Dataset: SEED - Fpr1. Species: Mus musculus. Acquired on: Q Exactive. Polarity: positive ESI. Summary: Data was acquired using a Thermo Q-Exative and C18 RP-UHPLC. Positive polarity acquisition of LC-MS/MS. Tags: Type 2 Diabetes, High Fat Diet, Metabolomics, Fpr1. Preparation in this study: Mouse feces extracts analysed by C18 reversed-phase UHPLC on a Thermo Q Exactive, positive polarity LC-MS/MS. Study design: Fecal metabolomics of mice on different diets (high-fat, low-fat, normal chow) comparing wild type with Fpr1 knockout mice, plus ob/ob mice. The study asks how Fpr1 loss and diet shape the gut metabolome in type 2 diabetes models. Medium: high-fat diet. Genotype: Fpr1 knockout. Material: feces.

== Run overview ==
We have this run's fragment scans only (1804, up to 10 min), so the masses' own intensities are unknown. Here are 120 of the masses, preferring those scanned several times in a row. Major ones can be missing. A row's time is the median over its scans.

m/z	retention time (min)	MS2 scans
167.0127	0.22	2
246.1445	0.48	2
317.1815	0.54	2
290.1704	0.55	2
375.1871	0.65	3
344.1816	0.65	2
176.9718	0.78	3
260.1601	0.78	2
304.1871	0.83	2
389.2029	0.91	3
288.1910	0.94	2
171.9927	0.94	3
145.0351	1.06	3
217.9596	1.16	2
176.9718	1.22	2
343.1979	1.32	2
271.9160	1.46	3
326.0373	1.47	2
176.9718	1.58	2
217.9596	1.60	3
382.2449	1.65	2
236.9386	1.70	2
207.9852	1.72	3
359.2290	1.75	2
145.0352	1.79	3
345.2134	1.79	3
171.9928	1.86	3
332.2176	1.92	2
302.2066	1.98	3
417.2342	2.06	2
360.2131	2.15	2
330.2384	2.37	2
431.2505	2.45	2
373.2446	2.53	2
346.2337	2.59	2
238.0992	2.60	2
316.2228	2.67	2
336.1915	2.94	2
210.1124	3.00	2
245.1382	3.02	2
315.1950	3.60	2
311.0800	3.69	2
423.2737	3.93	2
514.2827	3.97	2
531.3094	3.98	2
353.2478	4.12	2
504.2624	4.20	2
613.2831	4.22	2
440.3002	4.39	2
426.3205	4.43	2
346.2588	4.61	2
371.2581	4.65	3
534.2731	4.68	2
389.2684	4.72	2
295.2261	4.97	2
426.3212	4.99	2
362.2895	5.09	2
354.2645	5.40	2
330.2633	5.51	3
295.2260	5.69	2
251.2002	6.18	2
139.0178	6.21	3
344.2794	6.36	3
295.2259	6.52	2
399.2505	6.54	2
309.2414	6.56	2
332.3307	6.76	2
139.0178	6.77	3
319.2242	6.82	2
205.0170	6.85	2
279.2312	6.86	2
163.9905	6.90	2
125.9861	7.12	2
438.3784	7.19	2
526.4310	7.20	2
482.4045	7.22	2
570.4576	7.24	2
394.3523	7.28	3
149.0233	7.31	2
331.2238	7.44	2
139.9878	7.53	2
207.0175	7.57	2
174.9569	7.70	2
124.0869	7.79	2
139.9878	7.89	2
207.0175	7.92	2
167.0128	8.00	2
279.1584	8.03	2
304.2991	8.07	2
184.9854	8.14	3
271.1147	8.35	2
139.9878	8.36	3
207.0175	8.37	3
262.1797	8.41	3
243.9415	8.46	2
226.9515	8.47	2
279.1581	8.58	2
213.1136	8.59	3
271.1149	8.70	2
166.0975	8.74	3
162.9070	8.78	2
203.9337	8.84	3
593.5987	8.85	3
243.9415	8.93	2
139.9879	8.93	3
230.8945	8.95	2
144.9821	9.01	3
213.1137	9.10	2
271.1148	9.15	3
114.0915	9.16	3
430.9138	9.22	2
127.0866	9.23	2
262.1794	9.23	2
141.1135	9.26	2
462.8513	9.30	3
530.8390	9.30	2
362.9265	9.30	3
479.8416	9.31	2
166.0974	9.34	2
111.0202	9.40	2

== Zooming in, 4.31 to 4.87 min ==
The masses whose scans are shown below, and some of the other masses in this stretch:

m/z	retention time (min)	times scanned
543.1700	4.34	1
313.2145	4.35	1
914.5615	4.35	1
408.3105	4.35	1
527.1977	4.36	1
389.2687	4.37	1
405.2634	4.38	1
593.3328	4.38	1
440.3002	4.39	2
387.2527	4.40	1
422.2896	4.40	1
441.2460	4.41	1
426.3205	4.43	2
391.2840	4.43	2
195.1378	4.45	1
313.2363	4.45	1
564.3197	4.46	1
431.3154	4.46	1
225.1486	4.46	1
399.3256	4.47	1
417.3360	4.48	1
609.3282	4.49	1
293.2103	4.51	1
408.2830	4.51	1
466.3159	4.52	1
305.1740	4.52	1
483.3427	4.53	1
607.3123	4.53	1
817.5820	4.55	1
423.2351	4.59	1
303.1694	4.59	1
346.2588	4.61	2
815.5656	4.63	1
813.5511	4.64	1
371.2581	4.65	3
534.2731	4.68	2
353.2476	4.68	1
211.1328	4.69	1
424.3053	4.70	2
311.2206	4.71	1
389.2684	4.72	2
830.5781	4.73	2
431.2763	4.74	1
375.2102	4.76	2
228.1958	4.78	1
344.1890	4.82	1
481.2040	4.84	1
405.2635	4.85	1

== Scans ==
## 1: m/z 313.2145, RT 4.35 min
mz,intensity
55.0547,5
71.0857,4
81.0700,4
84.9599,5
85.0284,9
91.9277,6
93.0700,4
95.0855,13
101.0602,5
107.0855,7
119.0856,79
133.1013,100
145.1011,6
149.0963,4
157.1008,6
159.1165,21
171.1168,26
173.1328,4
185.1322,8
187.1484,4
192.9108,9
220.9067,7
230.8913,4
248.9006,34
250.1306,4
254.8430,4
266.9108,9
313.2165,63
Ion formula C21H29O2+; adduct and structure open.
Peak formulas, by exact mass: 55.0547: C4H7+ | 81.0700: C6H9+ | 85.0284: C4H5O2+ | 93.0700: C7H9+ | 95.0855: C7H11+ | 101.0602: C5H9O2+ | 107.0855: C8H11+ | 119.0856: C9H11+ | 133.1013: C10H13+ | 145.1011: C11H13+ | 157.1008: C12H13+ | 159.1165: C12H15+ | 171.1168: C13H15+ | 173.1328: C13H17+ | 185.1322: C14H17+ | 313.2165: precursor

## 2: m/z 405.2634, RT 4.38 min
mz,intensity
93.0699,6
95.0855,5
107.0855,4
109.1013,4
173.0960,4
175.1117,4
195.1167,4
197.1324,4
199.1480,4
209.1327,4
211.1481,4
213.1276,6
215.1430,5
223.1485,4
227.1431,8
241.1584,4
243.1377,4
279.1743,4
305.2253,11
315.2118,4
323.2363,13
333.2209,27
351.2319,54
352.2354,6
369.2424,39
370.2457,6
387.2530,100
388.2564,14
C24H37O5+; most likely C24H36O5 as [M+H]+. No structure assigned.
Peak formulas, by exact mass: 93.0699: C7H9+ | 95.0855: C7H11+ | 107.0855: C8H11+ | 195.1167: C15H15+ | 213.1276: C15H17O+ | 215.1430: C15H19O+ | 227.1431: C16H19O+ | 241.1584: C17H21O+ | 305.2253: C23H29+ | 323.2363: C23H31O+ | 333.2209: C24H29O+ | 351.2319: C24H31O2+ (3 H2O lost) | 369.2424: C24H33O3+ (2 H2O lost) | 387.2530: C24H35O4+ (H2O lost)
Possible structures for C24H36O5 [M+H]+ (probability): 12alpha-hydroxy-3,7-diketocholanic acid, CC(CCC(=O)O)C1CCC2C3C(=O)CC4CC(=O)CCC4(C)C3CC(O)C12C 0.15 | 3alpha,12alpha-Dihydroxy-6-oxo-5beta-chol-7-en-24-oic Acid, CC(CCC(=O)O)C1CCC2C3=CC(=O)C4CC(O)CCC4(C)C3CC(O)C21C 0.09 | 6,7-diketolithocholic acid, CC(CCC(=O)O)C1CCC2C3C(=O)C(=O)C4CC(O)CCC4(C)C3CCC12C 0.04 | 3alpha-Hydroxy-1,7-dioxo-5beta-cholan-24-oic Acid, CC(CCC(=O)O)C1CCC2C3C(=O)CC4CC(O)CC(=O)C4(C)C3CCC12C 0.04 | 2beta,3beta-Dihydroxy-6-oxo-5alpha-chol-7-en-24-oic acid, CC(CCC(=O)O)C1CCC2C3=CC(=O)C4CC(O)C(O)CC4(C)C3CCC21C 0.03 | none of these 0.65

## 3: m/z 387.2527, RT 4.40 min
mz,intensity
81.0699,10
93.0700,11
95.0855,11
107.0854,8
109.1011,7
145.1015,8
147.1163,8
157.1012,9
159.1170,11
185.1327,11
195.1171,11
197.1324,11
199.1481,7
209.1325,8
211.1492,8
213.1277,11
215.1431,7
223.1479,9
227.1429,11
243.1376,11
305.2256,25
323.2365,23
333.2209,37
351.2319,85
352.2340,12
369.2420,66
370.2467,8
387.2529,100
Elutes with scan 2, and together they fit one molecule, C24H36O5, as [M+H]+ there and [M+H-H2O]+ here. So this ion is probably C24H35O4+.
Peak formulas, by exact mass: 81.0699: C6H9+ | 93.0700: C7H9+ | 95.0855: C7H11+ | 107.0854: C8H11+ | 109.1011: C8H13+ | 145.1015: C11H13+ | 147.1163: C11H15+ | 157.1012: C12H13+ | 159.1170: C12H15+ | 185.1327: C14H17+ | 195.1171: C15H15+ | 197.1324: C15H17+ | 199.1481: C15H19+ | 209.1325: C16H17+ | 213.1277: C15H17O+ | 215.1431: C15H19O+ | 223.1479: C17H19+ | 227.1429: C16H19O+ | 243.1376: C16H19O2+ | 305.2256: C23H29+ | 323.2365: C23H31O+ (CH2O2 + H2O lost) | 333.2209: C24H29O+ (3 H2O lost) | 351.2319: C24H31O2+ (2 H2O lost) | 369.2420: C24H33O3+ (H2O lost) | 387.2529: precursor

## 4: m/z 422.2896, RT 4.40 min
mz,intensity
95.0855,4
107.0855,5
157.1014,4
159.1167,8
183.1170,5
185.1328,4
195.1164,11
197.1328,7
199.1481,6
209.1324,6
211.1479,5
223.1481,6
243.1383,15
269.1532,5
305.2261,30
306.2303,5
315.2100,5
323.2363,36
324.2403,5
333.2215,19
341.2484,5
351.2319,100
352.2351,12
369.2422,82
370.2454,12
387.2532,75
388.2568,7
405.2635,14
Appears at about the same time as scan 2, and the two masses fit one molecule, C24H36O5, as [M+H]+ there and [M+NH4]+ here. [M+NH4]+ of C24H36O5; a weak lead is 3a-7,12-diketo-cholanic-acid, CC(CCC(=O)O)C1CCC2C3C(=O)CC4CC(O)CCC4(C)C3CC(=O)C12C or something close to it. Class: Steroids and steroid derivatives.
Peak formulas, by exact mass: 95.0855: C7H11+ | 107.0855: C8H11+ | 157.1014: C12H13+ | 159.1167: C12H15+ | 183.1170: C14H15+ | 185.1328: C14H17+ | 195.1164: C15H15+ | 197.1328: C15H17+ | 199.1481: C15H19+ | 209.1324: C16H17+ | 211.1479: C16H19+ | 223.1481: C17H19+ | 305.2261: C23H29+ | 323.2363: C23H31O+ | 333.2215: C24H29O+ | 341.2484: C23H33O2+ | 351.2319: C24H31O2+ | 369.2422: C24H33O3+ (2 H2O + NH3 lost) | 387.2532: C24H35O4+ (H2O + NH3 lost) | 405.2635: C24H37O5+ (NH3 lost)
Possible structures for C24H36O5 [M+NH4]+ (probability): 3a-7,12-diketo-cholanic-acid, CC(CCC(=O)O)C1CCC2C3C(=O)CC4CC(O)CCC4(C)C3CC(=O)C12C 0.30 | 3alpha-Hydroxy-1,7-dioxo-5beta-cholan-24-oic Acid, CC(CCC(=O)O)C1CCC2C3C(=O)CC4CC(O)CC(=O)C4(C)C3CCC12C 0.05 | CC(CCC(=O)O)C1CCC2C3CC(=O)C4CC(=O)CCC4(C)C3CC(O)C12C 0.03 | none of these 0.62

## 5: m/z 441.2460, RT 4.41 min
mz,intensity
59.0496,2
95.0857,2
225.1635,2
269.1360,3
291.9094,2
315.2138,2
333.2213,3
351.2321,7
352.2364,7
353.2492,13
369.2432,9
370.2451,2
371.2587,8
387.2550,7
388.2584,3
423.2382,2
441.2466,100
By mass alone: 95.0857 C7H11+, 59.0496 C3H7O+. No confident formula. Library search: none.

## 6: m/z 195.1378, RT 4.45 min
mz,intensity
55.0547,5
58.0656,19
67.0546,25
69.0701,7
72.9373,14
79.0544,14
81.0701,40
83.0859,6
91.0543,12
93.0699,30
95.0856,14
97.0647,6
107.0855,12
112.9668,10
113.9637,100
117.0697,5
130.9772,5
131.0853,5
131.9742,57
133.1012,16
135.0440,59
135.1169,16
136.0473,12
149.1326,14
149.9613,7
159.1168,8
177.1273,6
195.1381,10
Ion formula C12H19O2+; adduct and structure open.

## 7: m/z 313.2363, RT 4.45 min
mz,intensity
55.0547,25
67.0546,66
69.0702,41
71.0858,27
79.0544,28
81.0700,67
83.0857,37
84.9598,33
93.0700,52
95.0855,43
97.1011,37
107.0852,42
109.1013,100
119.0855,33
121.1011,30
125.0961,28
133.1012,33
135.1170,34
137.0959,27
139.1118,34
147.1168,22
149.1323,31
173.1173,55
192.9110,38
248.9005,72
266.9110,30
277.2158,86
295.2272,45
Ion formula C18H33O4+; adduct and structure open.
Peak formulas, by exact mass: 55.0547: C4H7+ | 67.0546: C5H7+ | 69.0702: C5H9+ | 71.0858: C5H11+ | 79.0544: C6H7+ | 81.0700: C6H9+ | 83.0857: C6H11+ | 93.0700: C7H9+ | 95.0855: C7H11+ | 97.1011: C7H13+ | 107.0852: C8H11+ | 109.1013: C8H13+ | 119.0855: C9H11+ | 121.1011: C9H13+ | 125.0961: C8H13O+ | 133.1012: C10H13+ | 135.1170: C10H15+ | 137.0959: C9H13O+ | 139.1118: C9H15O+ | 147.1168: C11H15+ | 149.1323: C11H17+ | 173.1173: C9H17O3+ | 277.2158: C18H29O2+ (2 H2O lost) | 295.2272: C18H31O3+ (H2O lost)

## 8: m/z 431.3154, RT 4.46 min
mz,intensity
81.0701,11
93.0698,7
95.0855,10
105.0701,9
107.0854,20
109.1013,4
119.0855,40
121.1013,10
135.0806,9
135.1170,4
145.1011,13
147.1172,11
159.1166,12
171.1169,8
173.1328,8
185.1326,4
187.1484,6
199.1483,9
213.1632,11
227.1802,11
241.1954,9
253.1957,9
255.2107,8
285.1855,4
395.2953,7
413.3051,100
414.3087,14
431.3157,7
Ion formula C27H43O4+; adduct and structure open.
Peak formulas, by exact mass: 81.0701: C6H9+ | 93.0698: C7H9+ | 95.0855: C7H11+ | 105.0701: C8H9+ | 107.0854: C8H11+ | 119.0855: C9H11+ | 121.1013: C9H13+ | 135.0806: C9H11O+ | 145.1011: C11H13+ | 147.1172: C11H15+ | 159.1166: C12H15+ | 171.1169: C13H15+ | 173.1328: C13H17+ | 187.1484: C14H19+ | 199.1483: C15H19+ | 213.1632: C16H21+ | 227.1802: C17H23+ | 241.1954: C18H25+ | 253.1957: C19H25+ | 255.2107: C19H27+ | 395.2953: C27H39O2+ (2 H2O lost) | 413.3051: C27H41O3+ (H2O lost) | 431.3157: precursor

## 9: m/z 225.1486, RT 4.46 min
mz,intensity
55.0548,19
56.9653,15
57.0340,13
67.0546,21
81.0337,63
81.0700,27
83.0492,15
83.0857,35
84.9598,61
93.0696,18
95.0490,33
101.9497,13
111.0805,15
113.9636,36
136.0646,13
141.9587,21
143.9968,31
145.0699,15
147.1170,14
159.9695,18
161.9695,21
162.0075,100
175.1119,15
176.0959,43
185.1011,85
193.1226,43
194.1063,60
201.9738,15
C13H21O3+; most likely C13H20O3 as [M+H]+. No structure assigned. Some main peaks are unassigned, so the spectrum may be mixed.

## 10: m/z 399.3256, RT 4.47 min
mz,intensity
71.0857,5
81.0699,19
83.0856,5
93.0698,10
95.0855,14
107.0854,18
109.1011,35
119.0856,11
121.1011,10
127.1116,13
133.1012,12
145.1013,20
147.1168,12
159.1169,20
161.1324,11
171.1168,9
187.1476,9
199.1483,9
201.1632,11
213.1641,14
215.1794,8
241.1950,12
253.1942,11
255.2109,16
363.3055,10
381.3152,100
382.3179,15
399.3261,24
Ion formula C27H43O2+; adduct and structure open.
Peak formulas, by exact mass: 71.0857: C5H11+ | 81.0699: C6H9+ | 83.0856: C6H11+ | 93.0698: C7H9+ | 95.0855: C7H11+ | 107.0854: C8H11+ | 109.1011: C8H13+ | 119.0856: C9H11+ | 121.1011: C9H13+ | 127.1116: C8H15O+ | 133.1012: C10H13+ | 145.1013: C11H13+ | 147.1168: C11H15+ | 159.1169: C12H15+ | 161.1324: C12H17+ | 171.1168: C13H15+ | 187.1476: C14H19+ | 199.1483: C15H19+ | 201.1632: C15H21+ | 213.1641: C16H21+ | 215.1794: C16H23+ | 241.1950: C18H25+ | 253.1942: C19H25+ | 255.2109: C19H27+ | 363.3055: C27H39+ (2 H2O lost) | 381.3152: C27H41O+ (H2O lost) | 399.3261: precursor

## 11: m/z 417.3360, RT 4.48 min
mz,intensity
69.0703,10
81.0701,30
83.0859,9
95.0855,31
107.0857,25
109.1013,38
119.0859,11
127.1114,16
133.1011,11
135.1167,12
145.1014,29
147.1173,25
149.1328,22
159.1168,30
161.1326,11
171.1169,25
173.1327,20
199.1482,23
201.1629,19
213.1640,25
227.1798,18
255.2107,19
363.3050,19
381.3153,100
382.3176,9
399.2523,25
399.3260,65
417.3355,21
Ion formula C27H45O3+; adduct and structure open. Class: Steroids and steroid derivatives.
Peak formulas, by exact mass: 69.0703: C5H9+ | 81.0701: C6H9+ | 83.0859: C6H11+ | 95.0855: C7H11+ | 107.0857: C8H11+ | 109.1013: C8H13+ | 119.0859: C9H11+ | 127.1114: C8H15O+ | 133.1011: C10H13+ | 135.1167: C10H15+ | 145.1014: C11H13+ | 147.1173: C11H15+ | 149.1328: C11H17+ | 159.1168: C12H15+ | 161.1326: C12H17+ | 171.1169: C13H15+ | 173.1327: C13H17+ | 199.1482: C15H19+ | 201.1629: C15H21+ | 213.1640: C16H21+ | 227.1798: C17H23+ | 255.2107: C19H27+ | 363.3050: C27H39+ (3 H2O lost) | 381.3153: C27H41O+ (2 H2O lost) | 399.3260: C27H43O2+ (H2O lost) | 417.3355: precursor

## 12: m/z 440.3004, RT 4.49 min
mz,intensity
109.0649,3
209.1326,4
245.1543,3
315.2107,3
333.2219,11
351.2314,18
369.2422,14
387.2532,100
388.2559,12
C24H42NO6+; most likely C24H38O6 as [M+NH4]+. No structure assigned. Class: Steroids and steroid derivatives.
Peak formulas, by exact mass: 351.2314: C24H31O2+ | 369.2422: C24H33O3+ | 387.2532: C24H35O4+ (2 H2O + NH3 lost)
Possible structures for C24H38O6 [M+NH4]+ (probability): CC(CCC(=O)O)C1CCC2C3C(O)CC4CC(O)CCC4(C)C3C(=O)C(O)C12C 0.10 | CC(CCC(=O)O)C1CCC2C3C(=O)C(O)C4CC(O)CCC4(C)C3CC(O)C12C 0.08 | Monoketocholic acid, CC(CCC(=O)O)C1CCC2C3C(O)CC4CC(O)CC(=O)C4(C)C3CC(O)C12C 0.04 | CC(CCC(=O)O)C1CCC2C3C(O)CC4CC(=O)C(O)CC4(C)C3CC(O)C12C 0.03 | none of these 0.75

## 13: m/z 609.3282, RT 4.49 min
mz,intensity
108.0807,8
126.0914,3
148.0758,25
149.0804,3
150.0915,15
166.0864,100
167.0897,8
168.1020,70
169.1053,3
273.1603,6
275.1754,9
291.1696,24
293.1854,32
Ion formula C33H45N4O7+; adduct and structure open.
Peak formulas, by exact mass: 108.0807: C7H10N+ | 148.0758: C9H10NO+ | 150.0915: C9H12NO+ | 166.0864: C9H12NO2+ | 168.1020: C9H14NO2+ | 273.1603: C16H21N2O2+ | 275.1754: C16H23N2O2+ | 291.1696: C16H23N2O3+ | 293.1854: C16H25N2O3+

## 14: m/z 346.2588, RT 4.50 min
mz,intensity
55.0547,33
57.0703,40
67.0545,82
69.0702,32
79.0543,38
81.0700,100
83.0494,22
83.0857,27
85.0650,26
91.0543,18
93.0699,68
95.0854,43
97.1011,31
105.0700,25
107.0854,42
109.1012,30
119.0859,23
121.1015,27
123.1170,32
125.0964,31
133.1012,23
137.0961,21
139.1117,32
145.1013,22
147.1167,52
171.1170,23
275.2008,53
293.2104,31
Ion formula C18H36NO5+; adduct and structure open.
Peak formulas, by exact mass: 55.0547: C4H7+ | 57.0703: C4H9+ | 67.0545: C5H7+ | 69.0702: C5H9+ | 79.0543: C6H7+ | 81.0700: C6H9+ | 83.0494: C5H7O+ | 83.0857: C6H11+ | 85.0650: C5H9O+ | 91.0543: C7H7+ | 93.0699: C7H9+ | 95.0854: C7H11+ | 97.1011: C7H13+ | 105.0700: C8H9+ | 107.0854: C8H11+ | 109.1012: C8H13+ | 119.0859: C9H11+ | 121.1015: C9H13+ | 123.1170: C9H15+ | 125.0964: C8H13O+ | 133.1012: C10H13+ | 137.0961: C9H13O+ | 139.1117: C9H15O+ | 145.1013: C11H13+ | 147.1167: C11H15+ | 171.1170: C13H15+ | 275.2008: C18H27O2+ | 293.2104: C18H29O3+ (2 H2O + NH3 lost)

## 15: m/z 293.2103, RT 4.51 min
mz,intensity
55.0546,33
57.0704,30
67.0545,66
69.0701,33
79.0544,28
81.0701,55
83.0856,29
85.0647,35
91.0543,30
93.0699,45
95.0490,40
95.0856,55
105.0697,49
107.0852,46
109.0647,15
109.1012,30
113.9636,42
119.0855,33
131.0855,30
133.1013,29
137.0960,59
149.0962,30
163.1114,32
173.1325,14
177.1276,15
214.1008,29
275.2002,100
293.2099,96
Ion formula C18H29O3+; adduct and structure open.
Peak formulas, by exact mass: 55.0546: C4H7+ | 57.0704: C4H9+ | 67.0545: C5H7+ | 69.0701: C5H9+ | 79.0544: C6H7+ | 81.0701: C6H9+ | 83.0856: C6H11+ | 85.0647: C5H9O+ | 91.0543: C7H7+ | 93.0699: C7H9+ | 95.0490: C6H7O+ | 95.0856: C7H11+ | 105.0697: C8H9+ | 107.0852: C8H11+ | 109.0647: C7H9O+ | 109.1012: C8H13+ | 119.0855: C9H11+ | 131.0855: C10H11+ | 133.1013: C10H13+ | 137.0960: C9H13O+ | 149.0962: C10H13O+ | 163.1114: C11H15O+ | 173.1325: C13H17+ | 177.1276: C12H17O+ | 275.2002: C18H27O2+ (H2O lost) | 293.2099: precursor

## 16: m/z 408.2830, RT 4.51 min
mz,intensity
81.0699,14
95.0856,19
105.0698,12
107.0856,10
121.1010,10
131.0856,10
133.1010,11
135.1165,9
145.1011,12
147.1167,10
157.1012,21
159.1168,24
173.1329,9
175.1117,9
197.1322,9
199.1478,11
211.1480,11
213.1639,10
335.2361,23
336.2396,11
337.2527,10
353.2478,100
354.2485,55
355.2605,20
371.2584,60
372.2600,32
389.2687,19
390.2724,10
C24H39O5+; most likely C24H38O5 as [M+H]+. No structure assigned. The selected precursor is its M+1 isotope peak.

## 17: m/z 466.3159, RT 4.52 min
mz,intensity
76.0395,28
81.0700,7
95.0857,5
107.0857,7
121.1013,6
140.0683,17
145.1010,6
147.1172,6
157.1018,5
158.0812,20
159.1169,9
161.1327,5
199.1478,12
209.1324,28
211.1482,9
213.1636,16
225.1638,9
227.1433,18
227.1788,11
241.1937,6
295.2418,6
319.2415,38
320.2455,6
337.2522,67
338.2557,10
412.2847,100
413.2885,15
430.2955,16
[M+H]+ of glycocholic acid (C26H43NO6); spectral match. CC(CCC(O)=NCC(=O)O)C1CCC2C3C(O)CC4CC(O)CCC4(C)C3CC(O)C12C.
Peak formulas, by exact mass: 76.0395: C2H6NO2+ | 81.0700: C6H9+ | 95.0857: C7H11+ | 107.0857: C8H11+ | 121.1013: C9H13+ | 145.1010: C11H13+ | 147.1172: C11H15+ | 157.1018: C12H13+ | 158.0812: C7H12NO3+ | 159.1169: C12H15+ | 161.1327: C12H17+ | 199.1478: C15H19+ | 209.1324: C16H17+ | 211.1482: C16H19+ | 213.1636: C16H21+ | 225.1638: C17H21+ | 227.1433: C16H19O+ | 227.1788: C17H23+ | 319.2415: C24H31+ | 337.2522: C24H33O+ | 412.2847: C26H38NO3+ (3 H2O lost) | 430.2955: C26H40NO4+ (2 H2O lost)

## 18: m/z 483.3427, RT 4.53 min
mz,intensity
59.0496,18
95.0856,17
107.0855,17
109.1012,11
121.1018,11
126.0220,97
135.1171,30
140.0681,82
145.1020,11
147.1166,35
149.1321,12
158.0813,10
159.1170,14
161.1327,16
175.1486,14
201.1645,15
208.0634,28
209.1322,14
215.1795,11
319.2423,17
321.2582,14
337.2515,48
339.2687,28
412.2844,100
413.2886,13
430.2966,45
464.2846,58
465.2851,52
Elutes with scan 17, and together they fit one molecule, C26H43NO6, as [M+H]+ there and [M+NH4]+ here. So this ion is probably C26H47N2O6+.
Peak formulas, by exact mass: 59.0496: C3H7O+ | 95.0856: C7H11+ | 107.0855: C8H11+ | 109.1012: C8H13+ | 121.1018: C9H13+ | 135.1171: C10H15+ | 145.1020: C11H13+ | 147.1166: C11H15+ | 149.1321: C11H17+ | 158.0813: C7H12NO3+ | 159.1170: C12H15+ | 161.1327: C12H17+ | 175.1486: C13H19+ | 201.1645: C15H21+ | 209.1322: C16H17+ | 215.1795: C16H23+ | 319.2423: C24H31+ | 321.2582: C24H33+ | 337.2515: C24H33O+ | 339.2687: C24H35O+ | 412.2844: C26H38NO3+ | 430.2966: C26H40NO4+ (2 H2O + NH3 lost)
Possible structures for C26H43NO6 [M+NH4]+ (probability): glycohyocholic acid, CC(CCC(=O)NCC(=O)O)C1CCC2C3C(O)C(O)C4CC(O)CCC4(C)C3CCC12C 0.15 | CC(CCC(=O)NCC(=O)O)C1CCC2C3(O)CCC4CC(O)CCC4(C)C3CC(O)C12C 0.07 | glycocholic acid, CC(CCC(=O)NCC(=O)O)C1CCC2C3C(O)CC4CC(O)CCC4(C)C3CC(O)C12C 0.06 | CC(CCC(=O)NCC(=O)O)C1CCC2C3CC(O)C4CC(O)CCC4(C)C3CC(O)C12C 0.04 | none of these 0.68

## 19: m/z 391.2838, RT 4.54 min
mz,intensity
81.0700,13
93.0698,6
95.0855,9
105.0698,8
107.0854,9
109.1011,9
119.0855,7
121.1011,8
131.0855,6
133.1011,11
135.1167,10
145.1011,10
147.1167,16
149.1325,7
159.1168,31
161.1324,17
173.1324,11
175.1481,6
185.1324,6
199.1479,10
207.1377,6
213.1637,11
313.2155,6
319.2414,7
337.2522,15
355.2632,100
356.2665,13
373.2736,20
[M+H-H2O]+ of C24H40O5; probably cholic acid, CC(CCC(=O)O)C1CCC2C3C(O)CC4CC(O)CCC4(C)C3CC(O)C12C or a near isomer. Class: Steroids and steroid derivatives.
Peak formulas, by exact mass: 81.0700: C6H9+ | 93.0698: C7H9+ | 95.0855: C7H11+ | 105.0698: C8H9+ | 107.0854: C8H11+ | 109.1011: C8H13+ | 119.0855: C9H11+ | 121.1011: C9H13+ | 131.0855: C10H11+ | 133.1011: C10H13+ | 135.1167: C10H15+ | 145.1011: C11H13+ | 147.1167: C11H15+ | 149.1325: C11H17+ | 159.1168: C12H15+ | 161.1324: C12H17+ | 173.1324: C13H17+ | 175.1481: C13H19+ | 185.1324: C14H17+ | 199.1479: C15H19+ | 207.1377: C13H19O2+ | 213.1637: C16H21+ | 313.2155: C21H29O2+ | 319.2414: C24H31+ | 337.2522: C24H33O+ (3 H2O lost) | 355.2632: C24H35O2+ (2 H2O lost) | 373.2736: C24H37O3+ (H2O lost)
Possible structures (probability): cholic acid, CC(CCC(=O)O)C1CCC2C3C(O)CC4CC(O)CCC4(C)C3CC(O)C12C as [M+H-H2O]+ 0.35 | CC(CCC(=O)O)C1CCC2C3CCC4CC(O)CCC4(C)C34OC4CC12C as [M+H]+ 0.04 | 3beta-Hydroxy-11-oxo-5beta-cholan-24-oic Acid, CC(CCC(=O)O)C1CCC2C3CCC4CC(O)CCC4(C)C3C(=O)CC12C as [M+H]+ 0.04 | CC(CCC(=O)O)C1CCC2C3C(O)CC4CC(O)CCC4(C)C3C(O)CC12C as [M+H-H2O]+ 0.04 | 3alpha,12alpha,15alpha-Trihydroxy-5beta-cholan-24-oic Acid, CC(CCC(=O)O)C1CC(O)C2C3CCC4CC(O)CCC4(C)C3CC(O)C12C as [M+H-H2O]+ 0.04 | none of these 0.49

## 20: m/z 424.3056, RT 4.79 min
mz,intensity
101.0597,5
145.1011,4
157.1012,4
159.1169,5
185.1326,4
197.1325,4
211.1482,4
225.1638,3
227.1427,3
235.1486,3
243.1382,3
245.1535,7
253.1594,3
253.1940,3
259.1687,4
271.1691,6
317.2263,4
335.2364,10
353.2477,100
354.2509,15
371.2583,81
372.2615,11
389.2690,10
[M+NH4]+ of C24H38O5; probably 3-Dehydrocholic acid, CC(CCC(=O)O)C1CCC2C3C(O)CC4CC(=O)CCC4(C)C3CC(O)C12C or a near isomer. Class: Steroids and steroid derivatives.
Peak formulas, by exact mass: 101.0597: C5H9O2+ | 157.1012: C12H13+ | 159.1169: C12H15+ | 197.1325: C15H17+ | 335.2364: C24H31O+ | 353.2477: C24H33O2+ | 371.2583: C24H35O3+ (2 H2O + NH3 lost) | 389.2690: C24H37O4+ (H2O + NH3 lost)
Possible structures for C24H38O5 [M+NH4]+ (probability): 3-Dehydrocholic acid, CC(CCC(=O)O)C1CCC2C3C(O)CC4CC(=O)CCC4(C)C3CC(O)C12C 0.38 | none of these 0.62

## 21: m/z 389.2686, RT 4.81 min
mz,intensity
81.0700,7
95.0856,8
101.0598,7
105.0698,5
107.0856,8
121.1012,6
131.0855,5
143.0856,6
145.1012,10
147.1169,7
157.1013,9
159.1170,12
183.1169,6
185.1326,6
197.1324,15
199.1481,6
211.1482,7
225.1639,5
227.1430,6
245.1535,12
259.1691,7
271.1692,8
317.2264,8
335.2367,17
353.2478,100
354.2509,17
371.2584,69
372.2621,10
Elutes with scan 20, and together they fit one molecule, C24H38O5, as [M+NH4]+ there and [M+H-H2O]+ here. That would make the ion C24H37O4+.
Peak formulas, by exact mass: 81.0700: C6H9+ | 95.0856: C7H11+ | 101.0598: C5H9O2+ | 105.0698: C8H9+ | 107.0856: C8H11+ | 121.1012: C9H13+ | 131.0855: C10H11+ | 143.0856: C11H11+ | 145.1012: C11H13+ | 147.1169: C11H15+ | 157.1013: C12H13+ | 159.1170: C12H15+ | 183.1169: C14H15+ | 185.1326: C14H17+ | 197.1324: C15H17+ | 199.1481: C15H19+ | 211.1482: C16H19+ | 225.1639: C17H21+ | 227.1430: C16H19O+ | 245.1535: C16H21O2+ | 259.1691: C17H23O2+ | 271.1692: C18H23O2+ | 317.2264: C24H29+ | 335.2367: C24H31O+ (3 H2O lost) | 353.2478: C24H33O2+ (2 H2O lost) | 371.2584: C24H35O3+ (H2O lost)

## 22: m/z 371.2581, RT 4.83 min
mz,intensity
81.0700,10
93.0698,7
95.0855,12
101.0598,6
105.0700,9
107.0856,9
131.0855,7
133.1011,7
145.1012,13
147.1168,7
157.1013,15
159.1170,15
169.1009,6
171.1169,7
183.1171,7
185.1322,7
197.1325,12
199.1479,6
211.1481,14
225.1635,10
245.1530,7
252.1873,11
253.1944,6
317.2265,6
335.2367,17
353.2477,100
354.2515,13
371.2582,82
Comes out with scan 20, and the two masses fit one molecule, C24H38O5, as [M+NH4]+ there and [M+H-2H2O]+ here. That would make the ion C24H35O3+.
Peak formulas, by exact mass: 81.0700: C6H9+ | 93.0698: C7H9+ | 95.0855: C7H11+ | 101.0598: C5H9O2+ | 105.0700: C8H9+ | 107.0856: C8H11+ | 131.0855: C10H11+ | 133.1011: C10H13+ | 145.1012: C11H13+ | 147.1168: C11H15+ | 157.1013: C12H13+ | 159.1170: C12H15+ | 169.1009: C13H13+ | 171.1169: C13H15+ | 183.1171: C14H15+ | 185.1322: C14H17+ | 197.1325: C15H17+ | 199.1479: C15H19+ | 211.1481: C16H19+ | 225.1635: C17H21+ | 245.1530: C16H21O2+ | 252.1873: C19H24+• | 253.1944: C19H25+ | 317.2265: C24H29+ (3 H2O lost) | 335.2367: C24H31O+ (2 H2O lost) | 353.2477: C24H33O2+ (H2O lost) | 371.2582: precursor

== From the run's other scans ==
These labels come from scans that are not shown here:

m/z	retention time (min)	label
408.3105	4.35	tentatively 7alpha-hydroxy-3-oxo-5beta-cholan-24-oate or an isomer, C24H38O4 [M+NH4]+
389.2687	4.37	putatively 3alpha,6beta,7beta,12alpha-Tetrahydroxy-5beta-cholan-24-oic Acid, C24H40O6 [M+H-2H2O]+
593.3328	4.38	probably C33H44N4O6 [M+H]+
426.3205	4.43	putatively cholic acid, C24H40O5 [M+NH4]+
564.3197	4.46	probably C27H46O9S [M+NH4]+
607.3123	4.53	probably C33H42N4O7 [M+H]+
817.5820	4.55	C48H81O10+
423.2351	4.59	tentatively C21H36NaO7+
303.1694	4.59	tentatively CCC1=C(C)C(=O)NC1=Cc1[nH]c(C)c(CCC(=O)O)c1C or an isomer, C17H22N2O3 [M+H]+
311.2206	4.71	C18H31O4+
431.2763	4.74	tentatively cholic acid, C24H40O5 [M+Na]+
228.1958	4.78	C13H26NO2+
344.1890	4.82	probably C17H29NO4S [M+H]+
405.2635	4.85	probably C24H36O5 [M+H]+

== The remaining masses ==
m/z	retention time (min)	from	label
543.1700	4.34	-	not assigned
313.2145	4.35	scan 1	C21H29O2+
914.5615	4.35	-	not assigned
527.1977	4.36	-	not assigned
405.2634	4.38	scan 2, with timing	probably [M+H]+ of the molecule that gives 422.2896 (tentatively 3a-7,12-diketo-cholanic-acid or an isomer)
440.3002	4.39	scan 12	probably C24H38O6 [M+NH4]+
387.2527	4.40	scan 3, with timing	probably [M+H-H2O]+ of the molecule that gives 422.2896 (tentatively 3a-7,12-diketo-cholanic-acid or an isomer)
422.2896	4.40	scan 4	tentatively 3a-7,12-diketo-cholanic-acid or an isomer, C24H36O5 [M+NH4]+
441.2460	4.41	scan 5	not assigned
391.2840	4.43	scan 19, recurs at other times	likely cholic acid or an isomer, C24H40O5 [M+H-H2O]+ (perhaps background, or a peak's tail)
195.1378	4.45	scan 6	probably C12H19O2+
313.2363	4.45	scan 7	C18H33O4+
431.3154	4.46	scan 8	C27H43O4+
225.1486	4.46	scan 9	probably C13H20O3 [M+H]+ (the spectrum may be mixed)
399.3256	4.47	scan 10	C27H43O2+
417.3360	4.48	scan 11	C27H45O3+
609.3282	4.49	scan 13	C33H45N4O7+
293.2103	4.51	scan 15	C18H29O3+
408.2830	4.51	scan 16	perhaps an isotope peak of C24H39O5+
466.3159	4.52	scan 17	putatively glycocholic acid, C26H43NO6 [M+H]+
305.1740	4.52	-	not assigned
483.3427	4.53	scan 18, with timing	probably [M+NH4]+ of the molecule that gives 466.3159 (putatively glycocholic acid)
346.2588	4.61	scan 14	C18H36NO5+
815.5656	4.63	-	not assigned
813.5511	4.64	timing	probably [2M+H]+ of the molecule that gives 424.3053 (likely 3-Dehydrocholic acid or an isomer)
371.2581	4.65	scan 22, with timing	probably [M+H-2H2O]+ of the molecule that gives 424.3053 (likely 3-Dehydrocholic acid or an isomer)
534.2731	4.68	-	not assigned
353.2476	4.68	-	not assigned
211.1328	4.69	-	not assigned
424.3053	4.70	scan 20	likely 3-Dehydrocholic acid or an isomer, C24H38O5 [M+NH4]+
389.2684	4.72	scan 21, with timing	probably [M+H-H2O]+ of the molecule that gives 424.3053 (likely 3-Dehydrocholic acid or an isomer)
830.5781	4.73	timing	probably [2M+NH4]+ of the molecule that gives 424.3053 (likely 3-Dehydrocholic acid or an isomer)
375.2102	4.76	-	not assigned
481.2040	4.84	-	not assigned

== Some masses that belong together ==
- At 4.40 min, 3 masses probably come from one molecule, tentatively 3a-7,12-diketo-cholanic-acid or an isomer (C24H36O5): 422.2896 [M+NH4]+, 405.2634 [M+H]+ and 387.2527 [M+H-H2O]+.
- At 4.52 min, 2 masses probably come from one molecule, putatively glycocholic acid (C26H43NO6): 466.3159 [M+H]+ and 483.3427 [M+NH4]+.
- At 4.70 min, 5 masses probably come from one molecule, likely 3-Dehydrocholic acid or an isomer (C24H38O5): 424.3053 [M+NH4]+, 389.2684 [M+H-H2O]+, 371.2581 [M+H-2H2O]+, 813.5511 [2M+H]+ and 830.5781 [2M+NH4]+.